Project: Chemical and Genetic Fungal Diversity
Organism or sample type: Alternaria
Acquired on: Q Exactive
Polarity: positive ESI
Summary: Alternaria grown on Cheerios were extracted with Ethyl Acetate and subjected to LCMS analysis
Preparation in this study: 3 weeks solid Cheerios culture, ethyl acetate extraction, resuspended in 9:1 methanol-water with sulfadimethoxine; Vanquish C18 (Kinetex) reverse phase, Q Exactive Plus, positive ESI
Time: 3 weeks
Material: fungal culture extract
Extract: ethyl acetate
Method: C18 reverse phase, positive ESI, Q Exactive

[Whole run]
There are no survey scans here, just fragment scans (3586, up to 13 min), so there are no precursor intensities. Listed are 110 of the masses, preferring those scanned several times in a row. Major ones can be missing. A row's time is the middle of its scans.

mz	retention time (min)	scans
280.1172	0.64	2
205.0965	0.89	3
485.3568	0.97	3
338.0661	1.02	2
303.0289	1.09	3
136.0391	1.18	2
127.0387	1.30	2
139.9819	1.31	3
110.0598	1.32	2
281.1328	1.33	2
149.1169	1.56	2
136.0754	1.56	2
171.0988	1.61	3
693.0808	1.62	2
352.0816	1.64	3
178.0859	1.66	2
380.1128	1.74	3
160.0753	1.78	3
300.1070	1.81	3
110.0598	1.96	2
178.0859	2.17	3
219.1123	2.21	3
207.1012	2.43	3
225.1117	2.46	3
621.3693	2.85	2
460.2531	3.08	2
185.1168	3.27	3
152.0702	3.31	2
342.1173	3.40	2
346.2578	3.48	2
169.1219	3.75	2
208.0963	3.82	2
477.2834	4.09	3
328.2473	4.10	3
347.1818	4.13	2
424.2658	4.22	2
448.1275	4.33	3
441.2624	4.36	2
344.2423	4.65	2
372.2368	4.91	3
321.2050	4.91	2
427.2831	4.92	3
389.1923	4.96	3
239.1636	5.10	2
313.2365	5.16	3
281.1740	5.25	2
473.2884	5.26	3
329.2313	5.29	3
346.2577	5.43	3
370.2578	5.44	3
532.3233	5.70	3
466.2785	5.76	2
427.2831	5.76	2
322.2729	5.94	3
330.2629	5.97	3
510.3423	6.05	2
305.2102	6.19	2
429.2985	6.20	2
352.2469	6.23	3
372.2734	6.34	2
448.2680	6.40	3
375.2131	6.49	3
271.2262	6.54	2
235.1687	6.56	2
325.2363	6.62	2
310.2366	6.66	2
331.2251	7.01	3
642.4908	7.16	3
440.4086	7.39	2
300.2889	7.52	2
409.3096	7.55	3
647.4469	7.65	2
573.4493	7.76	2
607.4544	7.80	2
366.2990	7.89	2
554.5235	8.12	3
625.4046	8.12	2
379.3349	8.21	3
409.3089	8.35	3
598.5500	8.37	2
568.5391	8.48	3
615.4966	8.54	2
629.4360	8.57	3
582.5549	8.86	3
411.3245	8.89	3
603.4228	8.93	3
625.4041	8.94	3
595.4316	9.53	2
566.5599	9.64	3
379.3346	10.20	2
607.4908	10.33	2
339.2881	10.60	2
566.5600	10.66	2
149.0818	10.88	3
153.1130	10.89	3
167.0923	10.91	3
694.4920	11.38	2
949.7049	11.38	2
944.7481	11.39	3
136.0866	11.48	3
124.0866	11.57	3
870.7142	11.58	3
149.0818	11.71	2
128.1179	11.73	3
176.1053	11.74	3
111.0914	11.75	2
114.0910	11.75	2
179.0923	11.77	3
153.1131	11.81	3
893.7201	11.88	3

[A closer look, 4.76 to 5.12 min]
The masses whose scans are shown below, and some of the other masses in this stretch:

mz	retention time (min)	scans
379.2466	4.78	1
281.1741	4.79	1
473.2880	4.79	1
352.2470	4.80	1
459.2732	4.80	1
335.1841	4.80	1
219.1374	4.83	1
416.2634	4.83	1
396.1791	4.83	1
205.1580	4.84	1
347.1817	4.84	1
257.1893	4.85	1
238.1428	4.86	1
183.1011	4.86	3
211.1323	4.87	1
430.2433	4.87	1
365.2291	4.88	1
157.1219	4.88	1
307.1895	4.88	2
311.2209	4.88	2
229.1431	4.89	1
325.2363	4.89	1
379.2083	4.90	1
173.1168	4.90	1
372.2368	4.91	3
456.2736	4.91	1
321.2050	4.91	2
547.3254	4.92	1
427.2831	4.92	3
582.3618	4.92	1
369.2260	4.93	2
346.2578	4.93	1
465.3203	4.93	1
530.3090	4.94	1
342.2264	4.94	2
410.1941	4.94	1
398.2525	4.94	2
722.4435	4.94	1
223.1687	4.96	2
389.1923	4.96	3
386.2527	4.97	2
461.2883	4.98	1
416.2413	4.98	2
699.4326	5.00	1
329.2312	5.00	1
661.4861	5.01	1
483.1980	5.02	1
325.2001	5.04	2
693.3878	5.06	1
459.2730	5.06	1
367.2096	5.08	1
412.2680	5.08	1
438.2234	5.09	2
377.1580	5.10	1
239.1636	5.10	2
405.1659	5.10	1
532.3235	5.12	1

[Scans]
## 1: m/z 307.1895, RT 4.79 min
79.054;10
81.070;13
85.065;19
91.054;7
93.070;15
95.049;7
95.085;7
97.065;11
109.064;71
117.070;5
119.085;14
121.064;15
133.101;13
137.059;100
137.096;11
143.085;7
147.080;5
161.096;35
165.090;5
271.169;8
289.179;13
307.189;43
Ion formula C18H27O4+; adduct and structure open. (p = 0.99).
Assigned peaks:
- 307.189 C18H27O4+ (precursor)
- 289.179 C18H25O3+ loss of H2O
- 271.169 C18H23O2+ loss of 2 H2O
- 165.090 C10H13O2+ loss of C8H14O2
- 161.096 C11H13O+ loss of C7H14O3
- 147.080 C10H11O+ loss of C8H16O3
- 143.085 C11H11+ loss of C7H16O4
- 137.096 C9H13O+ loss of C9H14O3
- 137.059 C8H9O2+ loss of C10H18O2
- 121.064 C8H9O+ loss of C10H18O3
- 119.085 C9H11+ loss of C9H16O4
- 117.070 C9H9+ loss of C9H18O4
- 109.064 C7H9O+ loss of C11H18O3
- 97.065 C6H9O+
- 95.085 C7H11+
- 95.049 C6H7O+
- 93.070 C7H9+
- 91.054 C7H7+
- 85.065 C5H9O+
- 81.070 C6H9+
- 79.054 C6H7+

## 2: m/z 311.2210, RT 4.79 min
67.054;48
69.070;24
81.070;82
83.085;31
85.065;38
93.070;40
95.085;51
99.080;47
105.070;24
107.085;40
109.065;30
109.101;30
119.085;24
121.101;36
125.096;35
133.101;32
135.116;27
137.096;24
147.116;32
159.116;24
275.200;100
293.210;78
Ion formula C18H31O4+; adduct and structure open. (p = 1.00). Class: Fatty Acyls.
Assigned peaks:
- 293.210 C18H29O3+ loss of H2O
- 275.200 C18H27O2+ loss of 2 H2O
- 159.116 C12H15+
- 147.116 C11H15+ loss of C7H16O4
- 137.096 C9H13O+ loss of C9H18O3
- 135.116 C10H15+ loss of C8H16O4
- 125.096 C8H13O+ loss of C10H18O3
- 119.085 C9H11+ loss of C9H20O4
- 109.101 C8H13+
- 109.065 C7H9O+
- 107.085 C8H11+
- 105.070 C8H9+
- 99.080 C6H11O+
- 95.085 C7H11+
- 93.070 C7H9+
- 85.065 C5H9O+
- 83.085 C6H11+
- 81.070 C6H9+
- 69.070 C5H9+
- 67.054 C5H7+

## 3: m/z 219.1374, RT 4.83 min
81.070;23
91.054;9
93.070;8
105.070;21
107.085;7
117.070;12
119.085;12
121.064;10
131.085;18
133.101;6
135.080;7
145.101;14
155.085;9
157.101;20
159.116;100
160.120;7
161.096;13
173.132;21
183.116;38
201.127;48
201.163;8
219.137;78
Ion formula C14H19O2+; adduct and structure open. (p = 1.00).
Assigned peaks:
- 219.137 C14H19O2+ (precursor)
- 201.127 C14H17O+ loss of H2O
- 183.116 C14H15+ loss of 2 H2O
- 173.132 C13H17+ loss of CH2O2
- 161.096 C11H13O+ loss of C3H6O
- 159.116 C12H15+ loss of C2H4O2
- 157.101 C12H13+ loss of C2H6O2
- 155.085 C12H11+
- 145.101 C11H13+ loss of C3H6O2
- 135.080 C9H11O+ loss of C5H8O
- 131.085 C10H11+ loss of C4H8O2
- 121.064 C8H9O+ loss of C6H10O
- 119.085 C9H11+ loss of C5H8O2
- 117.070 C9H9+ loss of C5H10O2
- 107.085 C8H11+ loss of C6H8O2
- 105.070 C8H9+ loss of C6H10O2
- 93.070 C7H9+ loss of C7H10O2
- 91.054 C7H7+ loss of C7H12O2
- 81.070 C6H9+ loss of C8H10O2

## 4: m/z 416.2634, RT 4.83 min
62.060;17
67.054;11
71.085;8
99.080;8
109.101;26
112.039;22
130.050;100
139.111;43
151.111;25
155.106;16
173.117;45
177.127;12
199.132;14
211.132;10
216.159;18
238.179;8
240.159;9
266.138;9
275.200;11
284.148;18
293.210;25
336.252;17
Likely formula C21H37NO7 ([M+H]+, ion C21H38NO7+). A better scan would help confirm this. (p = 0.82).
Assigned peaks:
- 336.252 C20H34NO3+ loss of CH4O4
- 293.210 C18H29O3+ loss of C3H9NO4
- 284.148 C14H22NO5+ loss of C7H16O2
- 275.200 C18H27O2+
- 240.159 C13H22NO3+ loss of C8H16O4
- 238.179 C14H24NO2+ loss of C7H14O5
- 216.159 C11H22NO3+
- 211.132 C12H19O3+
- 199.132 C11H19O3+
- 177.127 C12H17O+
- 173.117 C9H17O3+
- 155.106 C9H15O2+
- 151.111 C10H15O+
- 139.111 C9H15O+
- 130.050 C5H8NO3+
- 112.039 C5H6NO2+
- 109.101 C8H13+
- 99.080 C6H11O+
- 71.085 C5H11+
- 67.054 C5H7+
- 62.060 C2H8NO+

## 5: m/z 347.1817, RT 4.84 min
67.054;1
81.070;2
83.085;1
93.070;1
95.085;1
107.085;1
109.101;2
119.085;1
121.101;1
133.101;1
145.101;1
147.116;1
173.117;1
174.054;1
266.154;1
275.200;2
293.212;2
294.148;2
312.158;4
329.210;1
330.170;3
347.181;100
Ion formula probably C18H28NaO5+. Another ion of the same compound would help confirm this. (p = 0.89).
Assigned peaks:
- 347.181 C18H28NaO5+ (precursor)
- 173.117 C9H17O3+ loss of C9H11NaO2
- 147.116 C11H15+
- 145.101 C11H13+
- 119.085 C9H11+
- 109.101 C8H13+
- 107.085 C8H11+
- 95.085 C7H11+
- 93.070 C7H9+
- 83.085 C6H11+
- 81.070 C6H9+
- 67.054 C5H7+

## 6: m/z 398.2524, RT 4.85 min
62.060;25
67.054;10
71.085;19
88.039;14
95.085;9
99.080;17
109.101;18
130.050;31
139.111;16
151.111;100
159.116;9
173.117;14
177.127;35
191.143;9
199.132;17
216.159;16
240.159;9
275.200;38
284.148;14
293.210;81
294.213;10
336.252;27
Likely formula C21H35NO6 ([M+H]+, ion C21H36NO6+). (p = 0.75).
Assigned peaks:
- 336.252 C20H34NO3+ loss of CH2O3
- 293.210 C18H29O3+ loss of C3H7NO3
- 284.148 C14H22NO5+ loss of C7H14O
- 275.200 C18H27O2+ loss of C3H9NO4
- 240.159 C13H22NO3+ loss of C8H14O3
- 216.159 C11H22NO3+ loss of C10H14O3
- 199.132 C11H19O3+ loss of C10H17NO3
- 191.143 C13H19O+
- 177.127 C12H17O+
- 173.117 C9H17O3+
- 159.116 C12H15+
- 151.111 C10H15O+
- 139.111 C9H15O+
- 130.050 C5H8NO3+
- 109.101 C8H13+
- 99.080 C6H11O+
- 95.085 C7H11+
- 88.039 C3H6NO2+
- 71.085 C5H11+
- 67.054 C5H7+
- 62.060 C2H8NO+

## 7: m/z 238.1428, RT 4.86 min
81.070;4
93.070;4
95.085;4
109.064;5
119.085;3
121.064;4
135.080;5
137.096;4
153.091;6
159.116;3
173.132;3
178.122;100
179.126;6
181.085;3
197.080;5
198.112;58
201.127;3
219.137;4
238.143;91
Ion formula probably C13H20NO3+. (p = 0.62).
Assigned peaks:
- 238.143 C13H20NO3+ (precursor)
- 198.112 C10H16NO3+ loss of C3H4
- 178.122 C11H16NO+ loss of C2H4O2
- 153.091 C9H13O2+ loss of C4H7NO
- 137.096 C9H13O+ loss of C4H7NO2
- 135.080 C9H11O+ loss of C4H9NO2
- 121.064 C8H9O+ loss of C5H11NO2
- 109.064 C7H9O+ loss of C6H11NO2

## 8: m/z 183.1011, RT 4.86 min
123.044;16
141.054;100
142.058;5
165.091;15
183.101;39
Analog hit: 2-Methyl-5-(prop-1-en-2-yl)cyclohex-3-enone | C=C(C)C1C=CC(C)C(=O)C1 | [M+H]+ | delta +31.9898 | +O2. Formula C10H14O3, [M+H]+. Most simply two more oxygens, position undetermined. The formula is firmer than the structure.
Assigned peaks:
- 183.101 C10H15O3+ (precursor)
- 165.091 C10H13O2+ loss of H2O
- 141.054 C7H9O3+ loss of C3H6
- 123.044 C7H7O2+ loss of C3H8O

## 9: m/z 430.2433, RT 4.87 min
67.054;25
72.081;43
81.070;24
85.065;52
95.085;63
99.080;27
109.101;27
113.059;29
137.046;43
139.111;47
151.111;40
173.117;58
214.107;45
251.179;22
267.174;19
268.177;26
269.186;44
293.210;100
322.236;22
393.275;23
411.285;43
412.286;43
Ion formula probably C22H32N5O4+. A better scan would help confirm this. (p = 0.75).
Assigned peaks:
- 293.210 C18H29O3+ loss of C4H3N5O
- 269.186 C14H25N2O3+ loss of C8H7N3O
- 268.177 C12H22N5O2+ loss of C10H10O2
- 267.174 C19H23O+ loss of C3H9N5O3
- 251.179 C19H23+ loss of C3H9N5O4
- 214.107 C10H16NO4+
- 173.117 C9H17O3+
- 151.111 C10H15O+
- 139.111 C9H15O+
- 137.046 C5H5N4O+
- 113.059 C6H9O2+
- 109.101 C8H13+
- 99.080 C6H11O+
- 95.085 C7H11+
- 85.065 C5H9O+
- 81.070 C6H9+
- 72.081 C4H10N+
- 67.054 C5H7+

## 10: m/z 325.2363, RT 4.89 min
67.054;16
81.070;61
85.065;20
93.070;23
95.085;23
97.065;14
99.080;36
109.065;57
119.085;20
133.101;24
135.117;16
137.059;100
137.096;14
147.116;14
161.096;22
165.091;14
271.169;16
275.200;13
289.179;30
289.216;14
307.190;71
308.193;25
Ion formula C19H33O4+; adduct and structure open. (p = 1.00).
Assigned peaks:
- 289.216 C19H29O2+ loss of 2 H2O
- 275.200 C18H27O2+
- 165.091 C10H13O2+ loss of C9H20O2
- 161.096 C11H13O+
- 147.116 C11H15+ loss of C8H18O4
- 137.096 C9H13O+ loss of C10H20O3
- 137.059 C8H9O2+ loss of C11H24O2
- 135.117 C10H15+ loss of C9H18O4
- 119.085 C9H11+
- 109.065 C7H9O+
- 99.080 C6H11O+
- 97.065 C6H9O+
- 95.085 C7H11+
- 93.070 C7H9+
- 85.065 C5H9O+
- 81.070 C6H9+
- 67.054 C5H7+

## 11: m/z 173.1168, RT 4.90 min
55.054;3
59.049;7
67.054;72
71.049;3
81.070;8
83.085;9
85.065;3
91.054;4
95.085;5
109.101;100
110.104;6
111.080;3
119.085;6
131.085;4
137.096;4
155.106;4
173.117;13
Ion formula C9H17O3+; adduct and structure open. (p = 1.00).
Assigned peaks:
- 173.117 C9H17O3+ (precursor)
- 119.085 C9H11+ loss of 3 H2O
- 109.101 C8H13+ loss of CH2O2 + H2O
- 95.085 C7H11+ loss of C2H6O3
- 83.085 C6H11+ loss of C3H6O3
- 81.070 C6H9+ loss of C3H8O3
- 67.054 C5H7+ loss of C4H10O3
- 59.049 C3H7O+ loss of C6H10O2

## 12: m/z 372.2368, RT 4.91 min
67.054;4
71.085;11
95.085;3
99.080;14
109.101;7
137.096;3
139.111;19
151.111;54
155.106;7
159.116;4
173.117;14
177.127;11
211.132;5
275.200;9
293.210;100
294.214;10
Ion formula C19H34NO6+; adduct and structure open. Another ion of the same compound would help confirm this. (p = 0.94).
Assigned peaks:
- 293.210 C18H29O3+ loss of CH5NO3
- 275.200 C18H27O2+
- 211.132 C12H19O3+ loss of C7H15NO3
- 177.127 C12H17O+ loss of C7H17NO5
- 173.117 C9H17O3+ loss of C10H17NO3
- 155.106 C9H15O2+
- 151.111 C10H15O+
- 139.111 C9H15O+
- 109.101 C8H13+
- 99.080 C6H11O+
- 71.085 C5H11+

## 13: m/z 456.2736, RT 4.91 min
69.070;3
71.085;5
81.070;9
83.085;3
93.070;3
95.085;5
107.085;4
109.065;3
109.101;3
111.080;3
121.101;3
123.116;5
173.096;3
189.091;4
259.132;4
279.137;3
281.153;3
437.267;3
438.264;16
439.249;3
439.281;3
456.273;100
Ion formula probably C27H38NO5+. (p = 0.81).
Assigned peaks:
- 456.273 C27H38NO5+ (precursor)
- 438.264 C27H36NO4+ loss of H2O
- 281.153 C19H21O2+ loss of C8H17NO3
- 279.137 C19H19O2+ loss of C8H19NO3
- 259.132 C16H19O3+ loss of C11H19NO2
- 189.091 C12H13O2+
- 173.096 C12H13O+
- 123.116 C9H15+
- 111.080 C7H11O+
- 109.101 C8H13+
- 109.065 C7H9O+
- 107.085 C8H11+
- 95.085 C7H11+
- 93.070 C7H9+
- 83.085 C6H11+
- 81.070 C6H9+
- 71.085 C5H11+
- 69.070 C5H9+

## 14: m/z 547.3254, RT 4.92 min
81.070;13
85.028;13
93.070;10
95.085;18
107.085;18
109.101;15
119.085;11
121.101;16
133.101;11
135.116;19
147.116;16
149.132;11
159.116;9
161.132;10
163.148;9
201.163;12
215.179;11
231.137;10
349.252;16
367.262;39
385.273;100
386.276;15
Likely formula C31H46O8 ([M+H]+, ion C31H47O8+). (p = 0.85).
Assigned peaks:
- 385.273 C25H37O3+ loss of C6H10O5
- 367.262 C25H35O2+ loss of C6H12O6
- 349.252 C25H33O+ loss of C6H14O7
- 231.137 C15H19O2+
- 215.179 C16H23+
- 201.163 C15H21+
- 163.148 C12H19+
- 161.132 C12H17+
- 159.116 C12H15+
- 149.132 C11H17+
- 147.116 C11H15+
- 135.116 C10H15+
- 119.085 C9H11+
- 109.101 C8H13+
- 107.085 C8H11+
- 95.085 C7H11+
- 93.070 C7H9+
- 85.028 C4H5O2+
- 81.070 C6H9+

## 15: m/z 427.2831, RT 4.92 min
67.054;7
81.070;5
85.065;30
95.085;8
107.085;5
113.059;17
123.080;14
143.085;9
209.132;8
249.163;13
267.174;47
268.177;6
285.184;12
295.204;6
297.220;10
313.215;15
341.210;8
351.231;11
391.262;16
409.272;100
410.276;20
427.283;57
Ion formula C27H39O4+; adduct and structure open. (p = 0.99). Class: Steroids and steroid derivatives.
Assigned peaks:
- 427.283 C27H39O4+ (precursor)
- 409.272 C27H37O3+ loss of H2O
- 391.262 C27H35O2+ loss of 2 H2O
- 351.231 C24H31O2+ loss of C3H8O2
- 341.210 C22H29O3+ loss of C5H10O
- 313.215 C21H29O2+ loss of C6H10O2
- 297.220 C21H29O+ loss of C6H10O3
- 295.204 C21H27O+ loss of C6H12O3
- 285.184 C19H25O2+ loss of C8H14O2
- 267.174 C19H23O+ loss of C8H16O3
- 249.163 C19H21+ loss of C8H18O4
- 209.132 C16H17+
- 143.085 C11H11+
- 123.080 C8H11O+
- 113.059 C6H9O2+
- 107.085 C8H11+
- 95.085 C7H11+
- 85.065 C5H9O+
- 81.070 C6H9+
- 67.054 C5H7+

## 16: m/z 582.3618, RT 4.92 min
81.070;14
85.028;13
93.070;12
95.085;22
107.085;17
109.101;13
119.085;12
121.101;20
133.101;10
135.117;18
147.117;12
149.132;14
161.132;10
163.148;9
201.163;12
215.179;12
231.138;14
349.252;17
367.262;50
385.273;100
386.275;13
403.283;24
Likely formula C31H48O9 ([M+NH4]+, ion C31H52NO9+). (p = 0.94).
Assigned peaks:
- 403.283 C25H39O4+ loss of C6H13NO5
- 385.273 C25H37O3+ loss of C6H15NO6
- 231.138 C15H19O2+
- 215.179 C16H23+
- 201.163 C15H21+
- 163.148 C12H19+
- 161.132 C12H17+
- 149.132 C11H17+
- 147.117 C11H15+
- 135.117 C10H15+
- 119.085 C9H11+
- 109.101 C8H13+
- 107.085 C8H11+
- 95.085 C7H11+
- 93.070 C7H9+
- 85.028 C4H5O2+
- 81.070 C6H9+

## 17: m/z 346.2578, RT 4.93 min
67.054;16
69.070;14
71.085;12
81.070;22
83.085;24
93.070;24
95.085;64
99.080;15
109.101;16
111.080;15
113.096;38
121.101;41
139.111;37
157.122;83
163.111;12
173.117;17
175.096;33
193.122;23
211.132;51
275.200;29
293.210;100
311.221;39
Likely formula C18H32O5 ([M+NH4]+, ion C18H36NO5+). (p = 0.97).
Assigned peaks:
- 311.221 C18H31O4+ loss of H2O + NH3
- 293.210 C18H29O3+ loss of 2 H2O + NH3
- 275.200 C18H27O2+
- 175.096 C8H15O4+ loss of C10H21NO
- 173.117 C9H17O3+ loss of C9H19NO2
- 163.111 C11H15O+
- 157.122 C9H17O2+ loss of C9H19NO3
- 139.111 C9H15O+
- 113.096 C7H13O+
- 111.080 C7H11O+
- 109.101 C8H13+
- 99.080 C6H11O+
- 95.085 C7H11+
- 93.070 C7H9+
- 83.085 C6H11+
- 81.070 C6H9+
- 71.085 C5H11+
- 69.070 C5H9+
- 67.054 C5H7+

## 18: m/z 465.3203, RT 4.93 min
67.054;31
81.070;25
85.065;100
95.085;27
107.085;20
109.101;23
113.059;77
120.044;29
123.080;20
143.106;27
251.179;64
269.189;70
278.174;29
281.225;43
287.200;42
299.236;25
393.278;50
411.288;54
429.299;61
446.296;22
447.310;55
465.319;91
Likely formula C27H44O6 ([M+H]+, ion C27H45O6+). (p = 0.81).
Assigned peaks:
- 465.319 C27H45O6+ (precursor)
- 447.310 C27H43O5+ loss of H2O
- 429.299 C27H41O4+ loss of 2 H2O
- 411.288 C27H39O3+ loss of 3 H2O
- 393.278 C27H37O2+
- 299.236 C21H31O+ loss of C6H14O5
- 287.200 C19H27O2+ loss of C8H18O4
- 251.179 C19H23+
- 143.106 C8H15O2+
- 123.080 C8H11O+
- 113.059 C6H9O2+
- 109.101 C8H13+
- 107.085 C8H11+
- 95.085 C7H11+
- 85.065 C5H9O+
- 81.070 C6H9+
- 67.054 C5H7+

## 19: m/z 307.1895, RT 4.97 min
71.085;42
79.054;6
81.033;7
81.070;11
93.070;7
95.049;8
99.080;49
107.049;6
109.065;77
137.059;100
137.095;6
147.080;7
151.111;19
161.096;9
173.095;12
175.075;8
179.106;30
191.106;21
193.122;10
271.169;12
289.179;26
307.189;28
Ion formula C18H27O4+; adduct and structure open. (p = 1.00).
Assigned peaks:
- 307.189 C18H27O4+ (precursor)
- 289.179 C18H25O3+ loss of H2O
- 271.169 C18H23O2+ loss of 2 H2O
- 193.122 C12H17O2+ loss of C6H10O2
- 191.106 C12H15O2+ loss of C6H12O2
- 179.106 C11H15O2+ loss of C7H12O2
- 175.075 C11H11O2+ loss of C7H16O2
- 173.095 C12H13O+ loss of C6H14O3
- 161.096 C11H13O+ loss of C7H14O3
- 151.111 C10H15O+ loss of C8H12O3
- 147.080 C10H11O+ loss of C8H16O3
- 137.095 C9H13O+ loss of C9H14O3
- 137.059 C8H9O2+ loss of C10H18O2
- 109.065 C7H9O+ loss of C11H18O3
- 107.049 C7H7O+
- 99.080 C6H11O+
- 95.049 C6H7O+
- 93.070 C7H9+
- 81.070 C6H9+
- 81.033 C5H5O+
- 79.054 C6H7+
- 71.085 C5H11+

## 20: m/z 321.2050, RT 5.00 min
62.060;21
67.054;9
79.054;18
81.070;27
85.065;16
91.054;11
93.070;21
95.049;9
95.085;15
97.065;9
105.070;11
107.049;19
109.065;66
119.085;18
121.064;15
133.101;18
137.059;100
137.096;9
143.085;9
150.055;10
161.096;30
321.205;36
Ion formula C19H29O4+; adduct and structure open. (p = 1.00).
Assigned peaks:
- 321.205 C19H29O4+ (precursor)
- 161.096 C11H13O+ loss of C8H16O3
- 143.085 C11H11+ loss of C8H18O4
- 137.096 C9H13O+ loss of C10H16O3
- 137.059 C8H9O2+ loss of C11H20O2
- 121.064 C8H9O+
- 119.085 C9H11+
- 109.065 C7H9O+
- 107.049 C7H7O+
- 105.070 C8H9+
- 97.065 C6H9O+
- 95.085 C7H11+
- 95.049 C6H7O+
- 93.070 C7H9+
- 91.054 C7H7+
- 85.065 C5H9O+
- 81.070 C6H9+
- 79.054 C6H7+
- 67.054 C5H7+

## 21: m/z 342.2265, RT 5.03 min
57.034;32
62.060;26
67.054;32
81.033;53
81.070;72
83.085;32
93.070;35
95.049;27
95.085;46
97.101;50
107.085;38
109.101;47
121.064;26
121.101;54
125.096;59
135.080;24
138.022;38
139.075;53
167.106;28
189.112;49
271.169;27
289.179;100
Ion formula C18H32NO5+; adduct and structure open. (p = 0.99).
Assigned peaks:
- 289.179 C18H25O3+ loss of 2 H2O + NH3
- 271.169 C18H23O2+
- 189.112 C9H17O4+ loss of C9H15NO
- 167.106 C10H15O2+ loss of C8H17NO3
- 139.075 C8H11O2+
- 135.080 C9H11O+
- 125.096 C8H13O+
- 121.064 C8H9O+
- 109.101 C8H13+
- 107.085 C8H11+
- 97.101 C7H13+
- 95.085 C7H11+
- 95.049 C6H7O+
- 93.070 C7H9+
- 83.085 C6H11+
- 81.070 C6H9+
- 81.033 C5H5O+
- 67.054 C5H7+
- 57.034 C3H5O+

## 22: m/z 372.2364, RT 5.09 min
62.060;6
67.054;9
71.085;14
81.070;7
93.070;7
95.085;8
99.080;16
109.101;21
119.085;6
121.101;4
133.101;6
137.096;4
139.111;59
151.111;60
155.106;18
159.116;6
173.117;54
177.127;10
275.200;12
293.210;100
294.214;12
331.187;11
Ion formula probably C19H34NO6+. Another ion of the same compound would help confirm this. (p = 0.65).
Assigned peaks:
- 293.210 C18H29O3+ loss of CH5NO3
- 275.200 C18H27O2+
- 177.127 C12H17O+ loss of C7H17NO5
- 173.117 C9H17O3+ loss of C10H17NO3
- 159.116 C12H15+
- 155.106 C9H15O2+
- 151.111 C10H15O+
- 139.111 C9H15O+
- 137.096 C9H13O+
- 119.085 C9H11+
- 109.101 C8H13+
- 99.080 C6H11O+
- 95.085 C7H11+
- 93.070 C7H9+
- 81.070 C6H9+
- 71.085 C5H11+
- 67.054 C5H7+
- 62.060 C2H8NO+

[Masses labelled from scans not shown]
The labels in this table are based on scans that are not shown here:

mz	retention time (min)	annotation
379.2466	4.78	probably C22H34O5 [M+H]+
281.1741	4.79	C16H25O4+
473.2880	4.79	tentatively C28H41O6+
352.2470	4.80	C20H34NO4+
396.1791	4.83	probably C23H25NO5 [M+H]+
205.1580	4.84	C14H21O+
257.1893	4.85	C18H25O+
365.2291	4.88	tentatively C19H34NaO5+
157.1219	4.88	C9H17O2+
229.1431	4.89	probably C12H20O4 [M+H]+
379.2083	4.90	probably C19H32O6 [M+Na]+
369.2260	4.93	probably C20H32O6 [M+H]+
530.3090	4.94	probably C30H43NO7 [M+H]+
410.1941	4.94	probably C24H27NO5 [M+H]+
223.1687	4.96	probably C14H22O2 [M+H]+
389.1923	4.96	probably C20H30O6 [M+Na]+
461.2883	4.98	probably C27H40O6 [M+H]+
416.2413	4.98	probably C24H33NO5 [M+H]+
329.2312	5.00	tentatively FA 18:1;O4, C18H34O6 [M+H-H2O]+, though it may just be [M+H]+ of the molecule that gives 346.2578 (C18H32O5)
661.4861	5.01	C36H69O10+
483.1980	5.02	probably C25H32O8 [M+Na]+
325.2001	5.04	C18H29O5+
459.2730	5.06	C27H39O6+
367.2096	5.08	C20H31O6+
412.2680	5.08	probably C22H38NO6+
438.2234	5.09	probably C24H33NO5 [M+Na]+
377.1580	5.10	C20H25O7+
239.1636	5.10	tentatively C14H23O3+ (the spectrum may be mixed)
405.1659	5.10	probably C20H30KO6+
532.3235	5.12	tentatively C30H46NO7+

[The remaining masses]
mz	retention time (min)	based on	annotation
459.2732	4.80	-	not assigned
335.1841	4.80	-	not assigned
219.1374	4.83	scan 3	C14H19O2+
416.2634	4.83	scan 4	probably C21H37NO7 [M+H]+
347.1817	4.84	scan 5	tentatively C18H28NaO5+
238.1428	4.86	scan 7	tentatively C13H20NO3+
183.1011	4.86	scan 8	probably C10H14O3 [M+H]+
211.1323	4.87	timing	probably [M+H-H2O]+ of the molecule that gives 229.1431 (C12H20O4)
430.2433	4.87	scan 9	tentatively C22H32N5O4+
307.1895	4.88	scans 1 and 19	C18H27O4+
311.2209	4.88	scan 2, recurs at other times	C18H31O4+ (perhaps background, or a peak's tail)
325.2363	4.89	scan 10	C19H33O4+
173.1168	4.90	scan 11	C9H17O3+
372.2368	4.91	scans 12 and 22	probably C19H34NO6+
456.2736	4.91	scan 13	tentatively C27H38NO5+
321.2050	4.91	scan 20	C19H29O4+
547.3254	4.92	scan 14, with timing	probably [M+H-H2O]+ of the molecule that gives 582.3618 (C31H48O9)
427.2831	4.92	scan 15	C27H39O4+
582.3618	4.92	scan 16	probably C31H48O9 [M+NH4]+
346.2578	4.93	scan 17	probably C18H32O5 [M+NH4]+
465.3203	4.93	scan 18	probably C27H44O6 [M+H]+
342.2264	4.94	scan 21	C18H32NO5+
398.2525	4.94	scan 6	probably C21H35NO6 [M+H]+
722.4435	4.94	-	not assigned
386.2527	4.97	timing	probably [M+NH4]+ of the molecule that gives 369.2260 (C20H32O6)
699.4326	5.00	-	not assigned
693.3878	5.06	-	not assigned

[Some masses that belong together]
- At 4.89 min, 2 masses probably come from one molecule, C12H20O4: 229.1431 [M+H]+ and 211.1323 [M+H-H2O]+.
- At 4.92 min, 2 masses probably come from one molecule, C31H48O9: 582.3618 [M+NH4]+ and 547.3254 [M+H-H2O]+.
- At 4.93 min, 2 masses probably come from one molecule, C20H32O6: 369.2260 [M+H]+ and 386.2527 [M+NH4]+.